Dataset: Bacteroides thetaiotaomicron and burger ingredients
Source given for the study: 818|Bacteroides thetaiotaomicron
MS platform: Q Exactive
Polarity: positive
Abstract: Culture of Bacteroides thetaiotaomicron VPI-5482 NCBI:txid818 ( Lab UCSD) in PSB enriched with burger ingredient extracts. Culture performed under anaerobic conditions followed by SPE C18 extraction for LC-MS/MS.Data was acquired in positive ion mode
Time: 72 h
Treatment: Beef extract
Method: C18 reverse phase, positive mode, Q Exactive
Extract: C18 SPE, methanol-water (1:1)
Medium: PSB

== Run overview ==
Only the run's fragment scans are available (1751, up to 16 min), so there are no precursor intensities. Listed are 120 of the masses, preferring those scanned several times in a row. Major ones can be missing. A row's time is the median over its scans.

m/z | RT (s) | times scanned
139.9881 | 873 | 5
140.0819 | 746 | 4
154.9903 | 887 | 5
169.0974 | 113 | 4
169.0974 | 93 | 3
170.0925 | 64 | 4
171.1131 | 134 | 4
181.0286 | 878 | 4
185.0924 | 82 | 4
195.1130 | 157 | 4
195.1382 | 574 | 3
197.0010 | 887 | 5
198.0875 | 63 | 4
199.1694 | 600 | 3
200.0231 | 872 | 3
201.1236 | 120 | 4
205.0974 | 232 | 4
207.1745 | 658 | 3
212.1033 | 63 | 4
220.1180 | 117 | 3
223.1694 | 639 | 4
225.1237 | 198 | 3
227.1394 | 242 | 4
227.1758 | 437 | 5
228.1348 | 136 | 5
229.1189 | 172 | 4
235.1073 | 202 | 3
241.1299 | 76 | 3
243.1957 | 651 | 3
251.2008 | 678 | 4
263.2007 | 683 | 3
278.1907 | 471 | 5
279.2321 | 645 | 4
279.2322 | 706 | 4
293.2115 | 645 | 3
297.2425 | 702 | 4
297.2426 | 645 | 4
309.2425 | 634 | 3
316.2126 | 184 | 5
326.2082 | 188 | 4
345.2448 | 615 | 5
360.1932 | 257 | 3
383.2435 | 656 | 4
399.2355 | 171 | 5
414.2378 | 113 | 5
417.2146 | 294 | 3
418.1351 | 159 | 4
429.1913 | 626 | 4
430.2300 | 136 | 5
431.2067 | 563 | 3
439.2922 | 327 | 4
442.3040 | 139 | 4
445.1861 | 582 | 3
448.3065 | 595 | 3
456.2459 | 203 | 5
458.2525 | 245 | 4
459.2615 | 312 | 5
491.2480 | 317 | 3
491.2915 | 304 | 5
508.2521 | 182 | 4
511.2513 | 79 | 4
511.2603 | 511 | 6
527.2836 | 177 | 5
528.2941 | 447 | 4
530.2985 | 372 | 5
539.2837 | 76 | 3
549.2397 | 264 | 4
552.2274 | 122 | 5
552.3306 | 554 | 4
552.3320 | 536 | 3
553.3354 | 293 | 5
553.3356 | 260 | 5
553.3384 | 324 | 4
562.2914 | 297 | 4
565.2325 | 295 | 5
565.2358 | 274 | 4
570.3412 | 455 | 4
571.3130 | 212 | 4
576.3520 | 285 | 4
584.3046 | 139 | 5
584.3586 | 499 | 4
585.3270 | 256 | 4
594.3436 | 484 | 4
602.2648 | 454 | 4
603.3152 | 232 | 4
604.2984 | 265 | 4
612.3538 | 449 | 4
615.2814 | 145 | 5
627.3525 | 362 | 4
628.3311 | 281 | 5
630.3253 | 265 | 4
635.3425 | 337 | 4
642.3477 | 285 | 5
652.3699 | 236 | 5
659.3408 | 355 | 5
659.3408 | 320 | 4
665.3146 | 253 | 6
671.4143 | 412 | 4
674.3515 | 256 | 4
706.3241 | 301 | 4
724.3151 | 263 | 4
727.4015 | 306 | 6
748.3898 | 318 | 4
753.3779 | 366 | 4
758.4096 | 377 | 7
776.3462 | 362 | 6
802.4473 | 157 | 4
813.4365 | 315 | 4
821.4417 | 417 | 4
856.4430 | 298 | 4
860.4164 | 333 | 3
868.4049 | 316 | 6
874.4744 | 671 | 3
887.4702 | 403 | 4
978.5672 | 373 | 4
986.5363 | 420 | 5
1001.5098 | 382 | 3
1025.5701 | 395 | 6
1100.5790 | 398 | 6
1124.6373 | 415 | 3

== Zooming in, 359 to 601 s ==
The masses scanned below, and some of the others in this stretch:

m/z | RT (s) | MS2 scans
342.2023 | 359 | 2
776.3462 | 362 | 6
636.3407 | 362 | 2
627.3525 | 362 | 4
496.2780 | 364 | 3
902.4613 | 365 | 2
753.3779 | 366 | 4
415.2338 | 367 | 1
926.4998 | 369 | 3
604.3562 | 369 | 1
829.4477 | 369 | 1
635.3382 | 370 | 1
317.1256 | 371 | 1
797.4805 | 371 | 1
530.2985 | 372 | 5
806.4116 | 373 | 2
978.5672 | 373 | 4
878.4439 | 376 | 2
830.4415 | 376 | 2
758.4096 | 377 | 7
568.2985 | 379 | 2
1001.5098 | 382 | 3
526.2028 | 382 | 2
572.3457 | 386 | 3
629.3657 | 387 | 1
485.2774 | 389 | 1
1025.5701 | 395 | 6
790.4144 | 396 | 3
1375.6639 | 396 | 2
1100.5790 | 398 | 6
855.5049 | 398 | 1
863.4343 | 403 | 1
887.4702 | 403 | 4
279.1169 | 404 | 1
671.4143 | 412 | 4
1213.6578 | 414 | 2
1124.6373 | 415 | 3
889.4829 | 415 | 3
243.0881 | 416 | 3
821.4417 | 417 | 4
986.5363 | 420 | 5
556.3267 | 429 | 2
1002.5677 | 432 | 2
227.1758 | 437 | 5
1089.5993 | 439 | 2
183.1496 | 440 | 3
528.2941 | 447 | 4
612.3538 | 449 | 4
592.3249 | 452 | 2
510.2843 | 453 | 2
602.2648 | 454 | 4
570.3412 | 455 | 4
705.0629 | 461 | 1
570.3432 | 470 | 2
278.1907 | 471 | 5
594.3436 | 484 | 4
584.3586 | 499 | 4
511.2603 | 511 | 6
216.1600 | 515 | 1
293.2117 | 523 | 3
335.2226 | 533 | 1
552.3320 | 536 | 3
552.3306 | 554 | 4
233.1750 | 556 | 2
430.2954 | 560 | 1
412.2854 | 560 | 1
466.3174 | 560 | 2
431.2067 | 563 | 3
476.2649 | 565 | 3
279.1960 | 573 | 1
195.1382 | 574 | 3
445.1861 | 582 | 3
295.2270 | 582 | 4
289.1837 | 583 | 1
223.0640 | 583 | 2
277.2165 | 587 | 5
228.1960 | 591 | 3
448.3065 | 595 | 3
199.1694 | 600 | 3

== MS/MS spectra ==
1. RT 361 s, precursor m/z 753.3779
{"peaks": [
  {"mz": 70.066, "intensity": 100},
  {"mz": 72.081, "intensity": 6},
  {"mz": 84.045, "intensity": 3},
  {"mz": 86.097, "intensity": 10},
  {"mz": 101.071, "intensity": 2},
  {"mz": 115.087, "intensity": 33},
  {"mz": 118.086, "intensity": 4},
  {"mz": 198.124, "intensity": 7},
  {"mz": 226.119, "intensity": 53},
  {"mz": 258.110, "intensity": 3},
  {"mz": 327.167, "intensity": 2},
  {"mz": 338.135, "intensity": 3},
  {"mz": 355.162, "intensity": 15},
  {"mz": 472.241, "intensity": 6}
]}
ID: Likely formula C33H52N8O12 ([M+H]+, ion C33H53N8O12+). Estimated probability 0.78. Likely class: Polypeptides.
Chance of each structure for C33H52N8O12 [M+H]+:
  CC(C)CC(NC(=O)CNC(=O)C1CCC(=O)N1)C(=O)N1CCCC1C(=O)NC(CCC(N)=O)C(=O)NC(CCC(=O)O)C(=O)NC(C(=O)O)C(C)C (in silico): 6%
  CCC(C)C(NC(=O)CNC(=O)C1CCC(=O)N1)C(=O)N1CCCC1C(=O)NC(CCC(N)=O)C(=O)NC(CCC(=O)O)C(=O)NC(C(=O)O)C(C)C (in silico): 4%
  other: 90%
Fragment ions:
  70.066: C4H8N+
  72.081: C4H10N+
  86.097: C5H12N+
  115.087: C5H11N2O+
  198.124: C9H16N3O2+
  226.119: C10H16N3O3+

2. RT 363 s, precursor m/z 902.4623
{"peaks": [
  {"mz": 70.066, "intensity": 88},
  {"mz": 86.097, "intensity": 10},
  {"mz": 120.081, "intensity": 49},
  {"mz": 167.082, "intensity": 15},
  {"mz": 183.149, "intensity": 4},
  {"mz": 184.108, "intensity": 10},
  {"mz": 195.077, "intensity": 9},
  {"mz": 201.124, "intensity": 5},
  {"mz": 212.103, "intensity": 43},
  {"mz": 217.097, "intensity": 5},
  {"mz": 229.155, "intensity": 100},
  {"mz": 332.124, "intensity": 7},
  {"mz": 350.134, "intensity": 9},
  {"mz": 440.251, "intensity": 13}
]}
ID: Tentatively CCC(C)C(NC(=O)C1CCCN1C(=O)C(CC(N)=O)NC(=O)C1CCCN1C(=O)C(NC(=O)C(CC(=O)O)NC(=O)C(CO)NC(=O)C(N)Cc1ccccc1)C(C)CC)C(=O)O or a related isomer (C42H63N9O13, [M+H]+). Estimated probability 0.51. Likely class: Peptidomimetics.
Chance of each structure for C42H63N9O13 [M+H]+:
  CCC(C)C(NC(=O)C1CCCN1C(=O)C(CC(N)=O)NC(=O)C1CCCN1C(=O)C(NC(=O)C(CC(=O)O)NC(=O)C(CO)NC(=O)C(N)Cc1ccccc1)C(C)CC)C(=O)O: 28%
  CCC(C)C(NC(=O)C(CC(=O)O)NC(=O)C(CO)NC(=O)C(N)Cc1ccccc1)C(=O)N1CCCC1C(=O)NC(CC(N)=O)C(=O)N1CCCC1C(=O)NC(CC(C)C)C(=O)O (in silico): 3%
  other: 69%
Fragment ions:
  70.066: C4H8N+
  86.097: C5H12N+
  120.081: C8H10N+
  167.082: C8H11N2O2+
  183.149: C10H19N2O+
  184.108: C8H14N3O2+
  195.077: C9H11N2O3+
  201.124: C9H17N2O3+
  212.103: C9H14N3O3+
  217.097: C12H13N2O2+
  229.155: C11H21N2O3+
  332.124: C16H18N3O5+
  350.134: C16H20N3O6+

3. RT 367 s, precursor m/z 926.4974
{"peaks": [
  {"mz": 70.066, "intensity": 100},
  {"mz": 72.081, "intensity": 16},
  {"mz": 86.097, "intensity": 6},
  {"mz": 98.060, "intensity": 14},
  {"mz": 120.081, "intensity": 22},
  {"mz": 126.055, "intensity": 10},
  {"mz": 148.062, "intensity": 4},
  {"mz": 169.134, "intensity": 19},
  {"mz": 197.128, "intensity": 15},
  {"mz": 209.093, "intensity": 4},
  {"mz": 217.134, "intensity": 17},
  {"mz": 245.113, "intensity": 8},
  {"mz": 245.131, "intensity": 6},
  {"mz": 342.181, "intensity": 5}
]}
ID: Tentatively CCC(C)C(NC(=O)C(Cc1ccccc1)NC(=O)C1CCCN1C(=O)C1CCCN1C(=O)C(N)C(C)C)C(=O)NC(CCC(N)=O)C(=O)N1CCCC1C(=O)NC(CCC(=O)O)C(=O)O or a related isomer (C45H67N9O12, [M+H]+). Estimated probability 0.52.
Chance of each structure for C45H67N9O12 [M+H]+:
  CCC(C)C(NC(=O)C(Cc1ccccc1)NC(=O)C1CCCN1C(=O)C1CCCN1C(=O)C(N)C(C)C)C(=O)NC(CCC(N)=O)C(=O)N1CCCC1C(=O)NC(CCC(=O)O)C(=O)O: 15%
  CC(C)CC(NC(=O)C(Cc1ccccc1)NC(=O)C1CCCN1C(=O)C1CCCN1C(=O)C(N)C(C)C)C(=O)NC(CCC(N)=O)C(=O)N1CCCC1C(=O)NC(CCC(=O)O)C(=O)O (in silico): 4%
  other: 81%
Fragment ions:
  70.066: C4H8N+
  72.081: C4H10N+
  86.097: C5H12N+
  98.060: C5H8NO+
  120.081: C8H10N+
  126.055: C6H8NO2+
  169.134: C9H17N2O+
  197.128: C10H17N2O2+
  209.093: C10H13N2O3+
  217.134: C13H17N2O+
  342.181: C19H24N3O3+

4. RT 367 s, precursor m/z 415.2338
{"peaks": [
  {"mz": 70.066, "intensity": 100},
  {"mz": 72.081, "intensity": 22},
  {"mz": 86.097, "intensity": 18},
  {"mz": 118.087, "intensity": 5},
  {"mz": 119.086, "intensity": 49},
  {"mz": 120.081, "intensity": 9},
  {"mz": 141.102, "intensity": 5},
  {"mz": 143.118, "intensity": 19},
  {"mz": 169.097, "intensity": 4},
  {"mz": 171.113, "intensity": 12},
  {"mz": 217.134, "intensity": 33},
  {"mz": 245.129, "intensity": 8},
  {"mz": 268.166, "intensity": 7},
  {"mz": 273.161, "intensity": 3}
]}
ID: Likely formula C22H30N4O4 ([M+H]+, ion C22H31N4O4+). Estimated probability 0.90. Likely class: Carboxylic acids and derivatives. A better scan would help confirm this.
Chance of each structure for C22H30N4O4 [M+H]+:
  CC1NC(=O)C(C(C)C)NC(=O)C(Cc2ccccc2)NC(=O)C2CCCN2C1=O (in silico): 6%
  CC1NC(=O)C2CCCN2C(=O)C(Cc2ccccc2)NC(=O)C(C(C)C)NC1=O (in silico): 6%
  other: 88%
Fragment ions:
  70.066: C4H8N+
  72.081: C4H10N+
  86.097: C5H12N+
  118.087: C5H12NO2+
  119.086: C9H11+
  120.081: C8H10N+
  141.102: C7H13N2O+
  143.118: C7H15N2O+
  169.097: C8H13N2O2+
  171.113: C8H15N2O2+
  217.134: C13H17N2O+
  245.129: C14H17N2O2+
  268.166: C13H22N3O3+

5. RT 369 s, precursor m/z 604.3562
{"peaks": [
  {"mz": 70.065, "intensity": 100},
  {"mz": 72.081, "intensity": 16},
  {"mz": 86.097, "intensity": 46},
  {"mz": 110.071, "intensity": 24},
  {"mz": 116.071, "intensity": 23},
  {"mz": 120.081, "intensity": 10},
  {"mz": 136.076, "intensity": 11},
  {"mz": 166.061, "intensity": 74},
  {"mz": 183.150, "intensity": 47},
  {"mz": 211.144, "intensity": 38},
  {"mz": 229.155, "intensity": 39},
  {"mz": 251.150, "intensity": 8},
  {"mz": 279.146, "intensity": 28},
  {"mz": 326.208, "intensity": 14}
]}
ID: By mass alone: 136.076 C8H10NO+, 120.081 C8H10N+, 116.071 C5H10NO2+, 110.071 C5H8N3+, 86.097 C5H12N+, 72.081 C4H10N+, 70.065 C4H8N+. Formula: undetermined. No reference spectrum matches.

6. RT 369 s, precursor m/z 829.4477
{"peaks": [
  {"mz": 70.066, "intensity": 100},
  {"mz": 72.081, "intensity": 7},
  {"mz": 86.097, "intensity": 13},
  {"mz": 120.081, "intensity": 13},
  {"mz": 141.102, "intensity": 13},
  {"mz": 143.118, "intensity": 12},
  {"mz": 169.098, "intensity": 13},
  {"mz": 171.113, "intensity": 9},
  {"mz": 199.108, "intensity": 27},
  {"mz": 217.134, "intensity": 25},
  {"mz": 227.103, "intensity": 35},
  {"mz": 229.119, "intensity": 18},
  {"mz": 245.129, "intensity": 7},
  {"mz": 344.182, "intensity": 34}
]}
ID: Best ion formula, uncertain: C40H61N8O11+. Estimated probability 0.53.
Fragment ions:
  70.066: C4H8N+
  72.081: C4H10N+
  86.097: C5H12N+
  120.081: C8H10N+
  141.102: C7H13N2O+
  143.118: C7H15N2O+
  169.098: C8H13N2O2+
  171.113: C8H15N2O2+
  199.108: C9H15N2O3+
  217.134: C13H17N2O+
  227.103: C10H15N2O4+
  229.119: C10H17N2O4+
  245.129: C14H17N2O2+

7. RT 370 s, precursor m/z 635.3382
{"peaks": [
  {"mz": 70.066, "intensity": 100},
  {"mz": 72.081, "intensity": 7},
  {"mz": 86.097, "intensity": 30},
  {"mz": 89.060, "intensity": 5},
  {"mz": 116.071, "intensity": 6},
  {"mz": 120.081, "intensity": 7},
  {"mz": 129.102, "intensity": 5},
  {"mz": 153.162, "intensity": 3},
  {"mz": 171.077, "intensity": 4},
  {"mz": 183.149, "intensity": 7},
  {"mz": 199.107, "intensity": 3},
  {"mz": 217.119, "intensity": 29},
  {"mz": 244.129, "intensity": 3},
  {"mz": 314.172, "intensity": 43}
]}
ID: Likely formula C30H46N6O9 ([M+H]+, ion C30H47N6O9+). Estimated probability 0.77.
Chance of each structure for C30H46N6O9 [M+H]+:
  CC(C)CC(NC(=O)C1CCCN1C(=O)C1CCC(=O)N1)C(=O)N1CCCC1C(=O)N1CCCC1C(=O)NC(C(=O)O)C(C)O (in silico): 12%
  other: 88%
Fragment ions:
  70.066: C4H8N+
  72.081: C4H10N+
  86.097: C5H12N+
  89.060: C4H9O2+
  116.071: C5H10NO2+
  120.081: C8H10N+
  129.102: C6H13N2O+
  183.149: C10H19N2O+
  217.119: C9H17N2O4+
  314.172: C14H24N3O5+

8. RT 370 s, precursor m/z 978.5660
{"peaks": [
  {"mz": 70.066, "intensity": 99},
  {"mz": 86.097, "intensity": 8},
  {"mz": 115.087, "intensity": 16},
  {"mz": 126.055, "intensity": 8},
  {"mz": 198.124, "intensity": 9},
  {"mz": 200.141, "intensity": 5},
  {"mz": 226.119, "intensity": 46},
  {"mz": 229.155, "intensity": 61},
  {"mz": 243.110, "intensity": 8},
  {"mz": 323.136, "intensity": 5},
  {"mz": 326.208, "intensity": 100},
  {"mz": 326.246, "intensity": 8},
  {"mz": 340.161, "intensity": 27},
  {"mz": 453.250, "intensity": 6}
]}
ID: Best ion formula, uncertain: C45H76N11O13+. Estimated probability 0.59.
Fragment ions:
  70.066: C4H8N+
  86.097: C5H12N+
  115.087: C5H11N2O+
  126.055: C6H8NO2+
  198.124: C9H16N3O2+
  226.119: C10H16N3O3+
  229.155: C11H21N2O3+
  340.161: C13H26NO9+

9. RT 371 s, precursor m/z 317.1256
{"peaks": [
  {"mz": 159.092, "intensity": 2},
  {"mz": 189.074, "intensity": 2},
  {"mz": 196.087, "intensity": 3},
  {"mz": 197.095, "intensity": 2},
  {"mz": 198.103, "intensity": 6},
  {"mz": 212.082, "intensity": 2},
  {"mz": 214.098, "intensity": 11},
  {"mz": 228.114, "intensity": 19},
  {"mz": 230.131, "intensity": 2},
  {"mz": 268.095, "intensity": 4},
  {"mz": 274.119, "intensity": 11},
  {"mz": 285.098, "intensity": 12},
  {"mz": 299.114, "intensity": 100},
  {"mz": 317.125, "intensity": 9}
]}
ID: Likely formula C15H16N4O4 ([M+H]+, ion C15H17N4O4+). Estimated probability 0.97. Likely class: Pteridines and derivatives.
Fragment ions:
  198.103: C12H12N3+
  214.098: C12H12N3O+
  228.114: C13H14N3O+
  274.119: C14H16N3O3+
  285.098: C14H13N4O3+
  299.114: C15H15N4O3+
  317.125: C15H17N4O4+ precursor

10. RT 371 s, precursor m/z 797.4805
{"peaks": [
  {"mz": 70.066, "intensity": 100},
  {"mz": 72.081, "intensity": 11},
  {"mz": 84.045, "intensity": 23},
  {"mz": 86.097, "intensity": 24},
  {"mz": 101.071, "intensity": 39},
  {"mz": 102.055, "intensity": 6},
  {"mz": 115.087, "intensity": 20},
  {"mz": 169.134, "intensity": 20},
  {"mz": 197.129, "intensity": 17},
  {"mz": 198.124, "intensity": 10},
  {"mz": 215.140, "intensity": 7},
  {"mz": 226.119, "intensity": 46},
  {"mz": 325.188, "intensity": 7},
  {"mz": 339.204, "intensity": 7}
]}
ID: Likely formula C37H64N8O11 ([M+H]+, ion C37H65N8O11+). Estimated probability 0.86.
Fragment ions:
  70.066: C4H8N+
  72.081: C4H10N+
  84.045: C4H6NO+
  86.097: C5H12N+
  101.071: C4H9N2O+
  102.055: C4H8NO2+
  115.087: C5H11N2O+
  169.134: C9H17N2O+
  197.129: C10H17N2O2+
  198.124: C9H16N3O2+
  215.140: C10H19N2O3+
  226.119: C10H16N3O3+

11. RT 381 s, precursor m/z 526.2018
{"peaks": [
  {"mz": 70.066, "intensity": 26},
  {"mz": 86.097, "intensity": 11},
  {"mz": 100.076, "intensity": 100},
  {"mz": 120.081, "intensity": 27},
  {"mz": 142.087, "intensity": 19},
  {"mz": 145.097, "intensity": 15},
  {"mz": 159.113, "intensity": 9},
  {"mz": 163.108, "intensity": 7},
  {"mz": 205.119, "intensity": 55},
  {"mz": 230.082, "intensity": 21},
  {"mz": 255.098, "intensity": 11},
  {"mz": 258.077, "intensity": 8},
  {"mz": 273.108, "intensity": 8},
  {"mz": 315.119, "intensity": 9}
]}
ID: Likely formula C23H31N3O11 ([M+H]+, ion C23H32N3O11+). Estimated probability 1.00. Likely class: Carboxylic acids and derivatives.
Chance of each structure for C23H31N3O11 [M+H]+:
  CC(=O)N(O)CCCCC(NC(=O)CC(O)(CC(=O)NC(Cc1ccccc1)C(=O)O)C(=O)O)C(=O)O (in silico): 15%
  CC(=O)N(O)CCCCC(NC(=O)CC(O)(CC(=O)O)C(=O)NC(Cc1ccccc1)C(=O)O)C(=O)O (in silico): 7%
  other: 78%
Fragment ions:
  70.066: C4H8N+
  86.097: C5H12N+
  100.076: C5H10NO+
  120.081: C8H10N+
  142.087: C7H12NO2+
  145.097: C6H13N2O2+
  159.113: C7H15N2O2+
  163.108: C6H15N2O3+
  205.119: C8H17N2O4+
  230.082: C13H12NO3+
  255.098: C11H15N2O5+
  258.077: C14H12NO4+
  273.108: C11H17N2O6+
  315.119: C13H19N2O7+

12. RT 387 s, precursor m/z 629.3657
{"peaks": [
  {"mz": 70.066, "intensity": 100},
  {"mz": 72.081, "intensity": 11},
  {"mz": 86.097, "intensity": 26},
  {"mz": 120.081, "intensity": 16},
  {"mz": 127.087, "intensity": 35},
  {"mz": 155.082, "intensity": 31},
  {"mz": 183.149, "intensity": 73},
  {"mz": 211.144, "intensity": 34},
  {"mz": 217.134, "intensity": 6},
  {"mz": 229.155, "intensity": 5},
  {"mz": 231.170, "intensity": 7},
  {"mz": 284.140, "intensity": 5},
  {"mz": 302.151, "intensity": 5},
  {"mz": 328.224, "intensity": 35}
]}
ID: Ion formula C32H49N6O7+; adduct and structure open. Estimated probability 1.00. Likely class: Polypeptides.
Fragment ions:
  70.066: C4H8N+
  72.081: C4H10N+
  86.097: C5H12N+
  120.081: C8H10N+
  127.087: C6H11N2O+
  155.082: C7H11N2O2+
  183.149: C10H19N2O+
  211.144: C11H19N2O2+
  217.134: C13H17N2O+
  229.155: C11H21N2O3+
  284.140: C16H18N3O2+
  302.151: C16H20N3O3+
  328.224: C16H30N3O4+

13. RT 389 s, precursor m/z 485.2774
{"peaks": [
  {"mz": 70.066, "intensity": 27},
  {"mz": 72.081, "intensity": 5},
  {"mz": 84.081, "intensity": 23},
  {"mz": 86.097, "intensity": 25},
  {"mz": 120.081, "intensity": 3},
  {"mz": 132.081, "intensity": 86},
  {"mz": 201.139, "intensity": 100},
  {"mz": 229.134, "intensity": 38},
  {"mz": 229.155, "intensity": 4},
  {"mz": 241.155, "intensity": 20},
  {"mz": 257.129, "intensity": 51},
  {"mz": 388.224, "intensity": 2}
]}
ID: Ion formula C26H37N4O5+; adduct and structure open. Estimated probability 0.92. Likely class: Carboxylic acids and derivatives.
Fragment ions:
  70.066: C4H8N+
  72.081: C4H10N+
  84.081: C5H10N+
  86.097: C5H12N+
  132.081: C9H10N+
  201.139: C13H17N2+
  229.134: C14H17N2O+
  241.155: C12H21N2O3+
  257.129: C15H17N2O2+

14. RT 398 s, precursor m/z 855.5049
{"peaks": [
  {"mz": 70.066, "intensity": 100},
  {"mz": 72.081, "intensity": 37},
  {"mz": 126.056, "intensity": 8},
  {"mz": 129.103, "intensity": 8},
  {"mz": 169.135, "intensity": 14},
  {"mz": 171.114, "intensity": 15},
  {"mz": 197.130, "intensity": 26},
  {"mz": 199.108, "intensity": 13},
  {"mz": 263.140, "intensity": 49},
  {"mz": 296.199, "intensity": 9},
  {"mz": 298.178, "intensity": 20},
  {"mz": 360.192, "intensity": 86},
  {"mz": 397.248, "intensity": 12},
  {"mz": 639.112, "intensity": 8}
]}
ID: By mass alone: 129.103 C6H13N2O+, 126.056 C6H8NO2+, 72.081 C4H10N+, 70.066 C4H8N+. Formula: undetermined. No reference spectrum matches.

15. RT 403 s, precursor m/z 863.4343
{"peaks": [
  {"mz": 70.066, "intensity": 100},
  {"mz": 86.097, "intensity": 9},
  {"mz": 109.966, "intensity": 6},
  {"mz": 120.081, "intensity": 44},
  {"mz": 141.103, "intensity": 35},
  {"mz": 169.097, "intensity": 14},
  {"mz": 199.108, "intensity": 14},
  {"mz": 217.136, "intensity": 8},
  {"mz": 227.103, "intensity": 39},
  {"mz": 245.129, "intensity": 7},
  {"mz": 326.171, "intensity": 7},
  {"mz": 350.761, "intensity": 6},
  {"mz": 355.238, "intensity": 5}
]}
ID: Ion formula C43H59N8O11+; adduct and structure open. Estimated probability 0.95. Likely class: Polypeptides.
Fragment ions:
  70.066: C4H8N+
  86.097: C5H12N+
  120.081: C8H10N+
  141.103: C7H13N2O+
  169.097: C8H13N2O2+
  199.108: C9H15N2O3+
  227.103: C10H15N2O4+
  245.129: C14H17N2O2+
  326.171: C15H24N3O5+
  355.238: C22H31N2O2+

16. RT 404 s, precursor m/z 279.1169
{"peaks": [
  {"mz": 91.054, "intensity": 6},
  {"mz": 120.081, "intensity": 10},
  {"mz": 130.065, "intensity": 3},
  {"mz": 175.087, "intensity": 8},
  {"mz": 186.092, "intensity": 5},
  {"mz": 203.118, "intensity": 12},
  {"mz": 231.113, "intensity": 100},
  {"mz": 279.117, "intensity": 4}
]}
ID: Likely formula C14H18N2O2S ([M+H]+, ion C14H19N2O2S+). Estimated probability 1.00. Likely class: Carboxylic acids and derivatives.
Chance of each structure for C14H18N2O2S [M+H]+:
  3-benzyl-6-(2-methylsulfanylethyl)piperazine-2,5-dione, CSCCC1NC(=O)C(Cc2ccccc2)NC1=O (in silico): 21%
  other: 79%
Fragment ions:
  91.054: C7H7+
  120.081: C8H10N+
  175.087: C10H11N2O+
  186.092: C12H12NO+
  203.118: C12H15N2O+
  231.113: C13H15N2O2+
  279.117: C14H19N2O2S+ precursor

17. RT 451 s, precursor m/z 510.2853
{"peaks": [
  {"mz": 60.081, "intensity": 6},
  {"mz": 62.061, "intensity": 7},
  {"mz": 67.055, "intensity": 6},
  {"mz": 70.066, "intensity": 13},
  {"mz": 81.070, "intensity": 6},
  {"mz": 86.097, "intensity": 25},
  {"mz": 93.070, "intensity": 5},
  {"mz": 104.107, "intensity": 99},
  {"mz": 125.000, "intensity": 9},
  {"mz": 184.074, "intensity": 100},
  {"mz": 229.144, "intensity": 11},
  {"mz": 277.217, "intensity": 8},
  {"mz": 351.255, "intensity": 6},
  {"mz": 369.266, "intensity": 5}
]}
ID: Level 4: C30H40NO6+.
Fragment ions:
  60.081: C3H10N+
  62.061: C2H8NO+
  67.055: C5H7+
  70.066: C4H8N+
  81.070: C6H9+
  86.097: C5H12N+
  93.070: C7H9+
  104.107: C5H14NO+
  229.144: C12H21O4+
  277.217: C18H29O2+
  351.255: C21H35O4+

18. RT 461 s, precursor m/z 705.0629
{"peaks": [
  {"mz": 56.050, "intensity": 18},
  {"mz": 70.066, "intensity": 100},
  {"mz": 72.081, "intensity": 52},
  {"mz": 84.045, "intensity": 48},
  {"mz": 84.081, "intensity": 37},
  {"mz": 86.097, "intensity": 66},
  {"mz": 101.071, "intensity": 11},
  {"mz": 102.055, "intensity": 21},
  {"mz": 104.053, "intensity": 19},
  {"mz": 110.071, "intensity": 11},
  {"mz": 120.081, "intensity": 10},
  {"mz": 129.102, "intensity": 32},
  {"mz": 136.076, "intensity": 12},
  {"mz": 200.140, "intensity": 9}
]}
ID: By mass alone: 136.076 C8H10NO+, 129.102 C6H13N2O+, 120.081 C8H10N+, 110.071 C5H8N3+, 102.055 C4H8NO2+, 101.071 C4H9N2O+, 86.097 C5H12N+, 84.081 C5H10N+, 84.045 C4H6NO+, 72.081 C4H10N+, 70.066 C4H8N+, 56.050 C3H6N+. Formula: undetermined. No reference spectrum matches.

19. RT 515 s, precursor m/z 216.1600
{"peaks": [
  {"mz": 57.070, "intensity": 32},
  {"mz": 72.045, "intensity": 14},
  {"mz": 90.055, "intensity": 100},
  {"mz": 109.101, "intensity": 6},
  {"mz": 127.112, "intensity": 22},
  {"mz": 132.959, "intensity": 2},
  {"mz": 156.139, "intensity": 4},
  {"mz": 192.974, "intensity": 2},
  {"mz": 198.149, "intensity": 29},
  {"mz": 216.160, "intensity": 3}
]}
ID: Likely formula C11H21NO3 ([M+H]+, ion C11H22NO3+). Estimated probability 0.98.
Fragment ions:
  57.070: C4H9+
  72.045: C3H6NO+
  90.055: C3H8NO2+
  109.101: C8H13+
  127.112: C8H15O+
  198.149: C11H20NO2+
  216.160: C11H22NO3+ precursor

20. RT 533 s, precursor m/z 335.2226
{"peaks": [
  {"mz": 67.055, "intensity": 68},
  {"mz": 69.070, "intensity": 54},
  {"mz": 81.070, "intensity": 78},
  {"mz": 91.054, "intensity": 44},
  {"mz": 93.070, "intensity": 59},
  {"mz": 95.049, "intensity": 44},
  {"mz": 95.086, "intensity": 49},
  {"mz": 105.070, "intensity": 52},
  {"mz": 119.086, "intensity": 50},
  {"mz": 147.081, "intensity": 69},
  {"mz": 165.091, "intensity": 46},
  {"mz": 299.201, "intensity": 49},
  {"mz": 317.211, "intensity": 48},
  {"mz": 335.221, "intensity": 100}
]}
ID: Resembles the [M+H-H2O]+ spectrum of FA 18:3;O2 (m/z 293.2111); the precursor differs by +C2H2O. Ion formula C20H31O4+. The scaffold is a hypothesis.
Fragment ions:
  67.055: C5H7+
  69.070: C5H9+
  81.070: C6H9+
  91.054: C7H7+
  93.070: C7H9+
  95.049: C6H7O+
  95.086: C7H11+
  105.070: C8H9+
  119.086: C9H11+
  147.081: C10H11O+
  165.091: C10H13O2+
  317.211: C20H29O3+
  335.221: C20H31O4+ precursor

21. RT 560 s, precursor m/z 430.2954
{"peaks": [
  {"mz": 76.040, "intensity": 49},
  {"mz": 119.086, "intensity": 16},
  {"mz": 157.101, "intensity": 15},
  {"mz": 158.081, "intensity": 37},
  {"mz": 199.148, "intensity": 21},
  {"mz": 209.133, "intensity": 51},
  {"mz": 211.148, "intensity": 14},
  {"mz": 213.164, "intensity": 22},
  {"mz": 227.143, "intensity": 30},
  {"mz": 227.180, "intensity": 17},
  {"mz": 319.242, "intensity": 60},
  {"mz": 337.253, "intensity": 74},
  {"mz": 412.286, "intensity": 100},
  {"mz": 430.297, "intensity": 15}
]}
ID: Ion formula C26H40NO4+; adduct and structure open. Estimated probability 1.00. Likely class: Steroids and steroid derivatives.
Fragment ions:
  76.040: C2H6NO2+
  119.086: C9H11+
  157.101: C12H13+
  158.081: C7H12NO3+
  199.148: C15H19+
  209.133: C16H17+
  211.148: C16H19+
  213.164: C16H21+
  227.143: C16H19O+
  227.180: C17H23+
  319.242: C24H31+
  337.253: C24H33O+
  412.286: C26H38NO3+
  430.297: C26H40NO4+ precursor

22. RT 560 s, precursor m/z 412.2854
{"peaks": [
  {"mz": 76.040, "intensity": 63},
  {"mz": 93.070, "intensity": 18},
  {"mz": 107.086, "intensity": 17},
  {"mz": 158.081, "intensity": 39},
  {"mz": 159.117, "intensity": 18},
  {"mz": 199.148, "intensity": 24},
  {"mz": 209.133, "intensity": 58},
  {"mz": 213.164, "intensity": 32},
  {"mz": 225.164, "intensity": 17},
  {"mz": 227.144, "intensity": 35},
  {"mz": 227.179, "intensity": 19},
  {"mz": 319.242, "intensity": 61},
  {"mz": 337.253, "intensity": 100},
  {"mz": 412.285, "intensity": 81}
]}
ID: Ion formula C26H38NO3+; adduct and structure open. Estimated probability 0.99. Likely class: Steroids and steroid derivatives. Possibly formed in the source.
Fragment ions:
  76.040: C2H6NO2+
  93.070: C7H9+
  107.086: C8H11+
  158.081: C7H12NO3+
  159.117: C12H15+
  199.148: C15H19+
  209.133: C16H17+
  213.164: C16H21+
  225.164: C17H21+
  227.144: C16H19O+
  227.179: C17H23+
  319.242: C24H31+
  337.253: C24H33O+
  412.285: C26H38NO3+ precursor

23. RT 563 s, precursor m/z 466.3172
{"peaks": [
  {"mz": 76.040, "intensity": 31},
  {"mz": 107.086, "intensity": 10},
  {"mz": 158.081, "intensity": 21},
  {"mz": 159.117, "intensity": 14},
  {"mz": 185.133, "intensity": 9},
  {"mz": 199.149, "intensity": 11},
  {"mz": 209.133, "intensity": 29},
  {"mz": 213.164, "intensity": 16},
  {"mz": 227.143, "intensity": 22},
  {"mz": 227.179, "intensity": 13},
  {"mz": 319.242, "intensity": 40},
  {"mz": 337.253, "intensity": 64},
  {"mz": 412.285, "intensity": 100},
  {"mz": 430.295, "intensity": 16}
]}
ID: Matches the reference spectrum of glycocholic acid. Formula C26H43NO6, ion [M+H]+, structure CC(CCC(O)=NCC(=O)O)C1CCC2C3C(O)CC4CC(O)CCC4(C)C3CC(O)C12C. (Lipids and lipid-like molecules / Steroids and steroid derivatives).
Fragment ions:
  76.040: C2H6NO2+
  107.086: C8H11+
  158.081: C7H12NO3+ (piece *C(C)CCC(O)=NCC(=O)O)
  159.117: C12H15+
  185.133: C14H17+
  199.149: C15H19+
  209.133: C16H17+
  213.164: C16H21+
  227.143: C16H19O+
  227.179: C17H23+
  319.242: C24H31+
  337.253: C24H33O+
  412.285: C26H38NO3+
  430.295: C26H40NO4+

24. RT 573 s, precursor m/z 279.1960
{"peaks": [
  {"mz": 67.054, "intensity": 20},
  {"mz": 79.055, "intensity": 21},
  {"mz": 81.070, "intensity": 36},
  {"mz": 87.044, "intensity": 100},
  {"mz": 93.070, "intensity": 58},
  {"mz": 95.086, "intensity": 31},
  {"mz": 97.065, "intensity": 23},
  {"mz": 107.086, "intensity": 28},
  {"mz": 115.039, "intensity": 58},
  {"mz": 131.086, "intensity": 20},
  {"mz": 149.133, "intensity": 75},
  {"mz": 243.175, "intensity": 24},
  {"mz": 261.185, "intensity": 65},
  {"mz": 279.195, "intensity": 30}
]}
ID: Ion formula C17H27O3+; adduct and structure open. Estimated probability 0.99.
Fragment ions:
  67.054: C5H7+
  79.055: C6H7+
  81.070: C6H9+
  87.044: C4H7O2+
  93.070: C7H9+
  95.086: C7H11+
  97.065: C6H9O+
  107.086: C8H11+
  115.039: C5H7O3+
  131.086: C10H11+
  149.133: C11H17+
  243.175: C17H23O+
  261.185: C17H25O2+
  279.195: C17H27O3+ precursor

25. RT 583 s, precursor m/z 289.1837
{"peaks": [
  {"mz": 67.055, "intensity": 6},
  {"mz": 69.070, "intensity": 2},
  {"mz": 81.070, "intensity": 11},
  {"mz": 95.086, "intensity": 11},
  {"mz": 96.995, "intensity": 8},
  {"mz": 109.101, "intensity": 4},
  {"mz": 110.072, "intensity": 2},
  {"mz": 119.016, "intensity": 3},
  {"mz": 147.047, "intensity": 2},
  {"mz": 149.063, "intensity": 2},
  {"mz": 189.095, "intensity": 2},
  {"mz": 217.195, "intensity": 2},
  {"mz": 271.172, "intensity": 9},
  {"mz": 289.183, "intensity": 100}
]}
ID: The ion is best explained as C15H29O3S+.
Fragment ions:
  67.055: C5H7+
  69.070: C5H9+
  81.070: C6H9+
  95.086: C7H11+
  96.995: CH5O3S+
  109.101: C8H13+
  119.016: C4H7O2S+
  147.047: C6H11O2S+
  149.063: C6H13O2S+
  189.095: C9H17O2S+
  271.172: C15H27O2S+
  289.183: C15H29O3S+ precursor

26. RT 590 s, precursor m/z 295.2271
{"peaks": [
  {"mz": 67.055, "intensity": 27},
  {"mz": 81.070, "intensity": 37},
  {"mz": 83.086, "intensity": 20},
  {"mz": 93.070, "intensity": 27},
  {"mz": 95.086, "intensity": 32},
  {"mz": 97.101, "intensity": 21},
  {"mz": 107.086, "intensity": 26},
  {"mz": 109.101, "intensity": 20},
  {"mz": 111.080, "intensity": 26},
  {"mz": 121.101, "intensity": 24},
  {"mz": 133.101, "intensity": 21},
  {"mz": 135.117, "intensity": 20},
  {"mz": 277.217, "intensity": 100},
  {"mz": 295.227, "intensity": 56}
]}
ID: Ion formula C18H31O3+; adduct and structure open. Estimated probability 1.00.
Fragment ions:
  67.055: C5H7+
  81.070: C6H9+
  83.086: C6H11+
  93.070: C7H9+
  95.086: C7H11+
  97.101: C7H13+
  107.086: C8H11+
  109.101: C8H13+
  111.080: C7H11O+
  121.101: C9H13+
  133.101: C10H13+
  135.117: C10H15+
  277.217: C18H29O2+
  295.227: C18H31O3+ precursor

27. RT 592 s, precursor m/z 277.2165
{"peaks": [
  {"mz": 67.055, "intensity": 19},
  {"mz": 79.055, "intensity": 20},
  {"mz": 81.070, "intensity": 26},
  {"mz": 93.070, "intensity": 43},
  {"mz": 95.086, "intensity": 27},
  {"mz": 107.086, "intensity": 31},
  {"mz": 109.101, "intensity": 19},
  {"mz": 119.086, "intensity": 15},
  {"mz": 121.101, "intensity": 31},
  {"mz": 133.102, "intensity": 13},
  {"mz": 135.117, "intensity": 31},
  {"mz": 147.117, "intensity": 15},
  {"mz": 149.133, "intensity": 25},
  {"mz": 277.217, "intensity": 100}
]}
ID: Precursor ion composition C18H29O2+; no structure assigned.
Fragment ions:
  67.055: C5H7+
  79.055: C6H7+
  81.070: C6H9+
  93.070: C7H9+
  95.086: C7H11+
  107.086: C8H11+
  109.101: C8H13+
  119.086: C9H11+
  121.101: C9H13+
  133.102: C10H13+
  135.117: C10H15+
  147.117: C11H15+
  149.133: C11H17+
  277.217: C18H29O2+ precursor

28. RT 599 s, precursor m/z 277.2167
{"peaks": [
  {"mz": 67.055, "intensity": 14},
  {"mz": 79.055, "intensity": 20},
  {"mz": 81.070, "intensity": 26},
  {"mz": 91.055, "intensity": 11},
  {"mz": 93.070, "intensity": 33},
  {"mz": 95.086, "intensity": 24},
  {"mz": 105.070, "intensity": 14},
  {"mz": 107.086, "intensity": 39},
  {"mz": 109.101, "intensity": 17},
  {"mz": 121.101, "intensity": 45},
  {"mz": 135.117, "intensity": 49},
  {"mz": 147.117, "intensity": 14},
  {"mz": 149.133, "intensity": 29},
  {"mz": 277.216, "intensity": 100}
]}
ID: Ion formula C18H29O2+; adduct and structure open. Estimated probability 1.00.
Fragment ions:
  67.055: C5H7+
  79.055: C6H7+
  81.070: C6H9+
  91.055: C7H7+
  93.070: C7H9+
  95.086: C7H11+
  105.070: C8H9+
  107.086: C8H11+
  109.101: C8H13+
  121.101: C9H13+
  135.117: C10H15+
  147.117: C11H15+
  149.133: C11H17+
  277.216: C18H29O2+ precursor

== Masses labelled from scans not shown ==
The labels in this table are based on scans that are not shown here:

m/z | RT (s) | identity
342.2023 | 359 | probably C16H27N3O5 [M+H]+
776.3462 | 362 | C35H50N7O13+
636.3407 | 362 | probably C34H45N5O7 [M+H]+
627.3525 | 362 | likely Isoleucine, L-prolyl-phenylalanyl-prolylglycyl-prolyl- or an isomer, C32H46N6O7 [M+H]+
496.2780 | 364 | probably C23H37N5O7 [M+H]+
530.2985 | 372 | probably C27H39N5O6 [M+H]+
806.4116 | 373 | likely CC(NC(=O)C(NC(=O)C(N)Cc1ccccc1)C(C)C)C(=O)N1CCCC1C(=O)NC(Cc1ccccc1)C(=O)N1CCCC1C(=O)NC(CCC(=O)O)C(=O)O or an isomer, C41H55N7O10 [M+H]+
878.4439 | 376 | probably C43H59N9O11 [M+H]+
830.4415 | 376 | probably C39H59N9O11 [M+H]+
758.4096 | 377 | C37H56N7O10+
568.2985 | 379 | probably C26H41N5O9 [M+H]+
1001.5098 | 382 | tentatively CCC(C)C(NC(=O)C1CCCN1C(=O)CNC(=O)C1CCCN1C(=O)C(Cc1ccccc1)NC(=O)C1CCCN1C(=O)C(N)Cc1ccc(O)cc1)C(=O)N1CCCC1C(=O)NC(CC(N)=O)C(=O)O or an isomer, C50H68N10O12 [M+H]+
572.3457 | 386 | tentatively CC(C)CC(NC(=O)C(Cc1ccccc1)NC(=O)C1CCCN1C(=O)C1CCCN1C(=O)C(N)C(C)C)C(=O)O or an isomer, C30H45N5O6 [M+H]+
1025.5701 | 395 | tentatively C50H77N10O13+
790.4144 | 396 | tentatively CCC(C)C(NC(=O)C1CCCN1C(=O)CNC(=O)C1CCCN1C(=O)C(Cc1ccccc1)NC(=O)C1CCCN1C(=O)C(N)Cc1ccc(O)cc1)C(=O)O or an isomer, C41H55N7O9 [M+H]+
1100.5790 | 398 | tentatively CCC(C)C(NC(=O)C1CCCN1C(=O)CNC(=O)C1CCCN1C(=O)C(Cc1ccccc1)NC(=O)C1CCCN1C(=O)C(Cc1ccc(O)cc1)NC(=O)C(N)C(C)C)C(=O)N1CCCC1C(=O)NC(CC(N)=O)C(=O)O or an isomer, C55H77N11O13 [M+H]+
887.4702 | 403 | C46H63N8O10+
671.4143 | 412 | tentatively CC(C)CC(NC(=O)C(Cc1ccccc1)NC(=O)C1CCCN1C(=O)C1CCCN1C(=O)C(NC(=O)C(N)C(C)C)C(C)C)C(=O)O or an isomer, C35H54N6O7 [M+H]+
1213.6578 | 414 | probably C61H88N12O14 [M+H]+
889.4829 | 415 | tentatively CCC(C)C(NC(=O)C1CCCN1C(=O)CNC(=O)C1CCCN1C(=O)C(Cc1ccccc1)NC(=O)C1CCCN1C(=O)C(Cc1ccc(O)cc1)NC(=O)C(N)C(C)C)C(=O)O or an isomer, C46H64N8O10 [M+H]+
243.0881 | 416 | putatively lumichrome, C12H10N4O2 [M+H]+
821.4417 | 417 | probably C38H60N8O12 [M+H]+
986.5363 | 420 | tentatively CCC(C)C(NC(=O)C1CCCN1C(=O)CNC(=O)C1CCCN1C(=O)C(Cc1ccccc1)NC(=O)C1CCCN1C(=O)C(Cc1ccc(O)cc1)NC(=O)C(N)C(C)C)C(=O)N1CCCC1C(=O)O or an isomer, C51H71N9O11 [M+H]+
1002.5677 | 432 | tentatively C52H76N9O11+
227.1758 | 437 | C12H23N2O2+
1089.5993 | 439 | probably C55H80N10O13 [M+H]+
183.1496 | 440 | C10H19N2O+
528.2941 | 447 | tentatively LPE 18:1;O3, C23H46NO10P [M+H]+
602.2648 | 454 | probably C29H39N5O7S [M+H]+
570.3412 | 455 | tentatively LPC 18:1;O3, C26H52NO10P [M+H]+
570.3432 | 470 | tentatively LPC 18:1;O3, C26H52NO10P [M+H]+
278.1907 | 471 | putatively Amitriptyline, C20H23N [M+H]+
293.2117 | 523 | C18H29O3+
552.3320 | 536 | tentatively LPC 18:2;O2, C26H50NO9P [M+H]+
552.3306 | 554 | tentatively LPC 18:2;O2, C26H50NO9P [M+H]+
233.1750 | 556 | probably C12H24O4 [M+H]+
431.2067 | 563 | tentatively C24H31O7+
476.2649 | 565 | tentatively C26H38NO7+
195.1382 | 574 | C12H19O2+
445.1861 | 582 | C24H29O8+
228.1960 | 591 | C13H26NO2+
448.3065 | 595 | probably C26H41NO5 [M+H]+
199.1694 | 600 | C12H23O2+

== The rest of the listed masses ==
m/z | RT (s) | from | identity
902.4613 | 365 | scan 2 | tentatively CCC(C)C(NC(=O)C1CCCN1C(=O)C(CC(N)=O)NC(=O)C1CCCN1C(=O)C(NC(=O)C(CC(=O)O)NC(=O)C(CO)NC(=O)C(N)Cc1ccccc1)C(C)CC)C(=O)O or an isomer, C42H63N9O13 [M+H]+
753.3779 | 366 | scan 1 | probably C33H52N8O12 [M+H]+
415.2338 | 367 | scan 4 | probably C22H30N4O4 [M+H]+
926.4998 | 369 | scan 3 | tentatively CCC(C)C(NC(=O)C(Cc1ccccc1)NC(=O)C1CCCN1C(=O)C1CCCN1C(=O)C(N)C(C)C)C(=O)NC(CCC(N)=O)C(=O)N1CCCC1C(=O)NC(CCC(=O)O)C(=O)O or an isomer, C45H67N9O12 [M+H]+
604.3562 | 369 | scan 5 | unknown
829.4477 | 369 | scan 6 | tentatively C40H61N8O11+
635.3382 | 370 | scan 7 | probably C30H46N6O9 [M+H]+
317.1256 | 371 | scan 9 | probably C15H16N4O4 [M+H]+
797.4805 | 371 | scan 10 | probably C37H64N8O11 [M+H]+
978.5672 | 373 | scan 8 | tentatively C45H76N11O13+
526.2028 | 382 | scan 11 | probably C23H31N3O11 [M+H]+
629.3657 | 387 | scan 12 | C32H49N6O7+
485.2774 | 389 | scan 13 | C26H37N4O5+
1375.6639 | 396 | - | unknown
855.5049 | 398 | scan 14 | unknown
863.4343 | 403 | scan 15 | C43H59N8O11+
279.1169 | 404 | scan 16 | probably C14H18N2O2S [M+H]+
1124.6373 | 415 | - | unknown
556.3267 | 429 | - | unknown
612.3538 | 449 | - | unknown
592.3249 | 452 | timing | probably [M+Na]+ of the molecule that gives 570.3412 (tentatively LPC 18:1;O3)
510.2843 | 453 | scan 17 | C30H40NO6+
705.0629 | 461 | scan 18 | unknown
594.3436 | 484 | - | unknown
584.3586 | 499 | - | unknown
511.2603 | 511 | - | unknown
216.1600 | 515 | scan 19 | probably C11H21NO3 [M+H]+
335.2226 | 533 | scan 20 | C20H31O4+
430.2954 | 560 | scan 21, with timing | probably [M+H-2H2O]+ of the molecule that gives 466.3174 (putatively glycocholic acid)
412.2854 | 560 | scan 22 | C26H38NO3+
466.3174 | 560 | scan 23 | putatively glycocholic acid, C26H43NO6 [M+H]+
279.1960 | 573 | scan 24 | C17H27O3+
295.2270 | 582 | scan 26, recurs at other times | C18H31O3+ (perhaps background, or a peak's tail)
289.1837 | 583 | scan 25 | C15H29O3S+
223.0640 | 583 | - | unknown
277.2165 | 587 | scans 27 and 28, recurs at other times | C18H29O2+ (perhaps background, or a peak's tail)

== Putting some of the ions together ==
- At 455 s, 2 masses probably come from one molecule, tentatively LPC 18:1;O3 (C26H52NO10P): 570.3412 [M+H]+ and 592.3249 [M+Na]+.
- At 560 s, 2 masses probably come from one molecule, putatively glycocholic acid (C26H43NO6): 466.3174 [M+H]+ and 430.2954 [M+H-2H2O]+.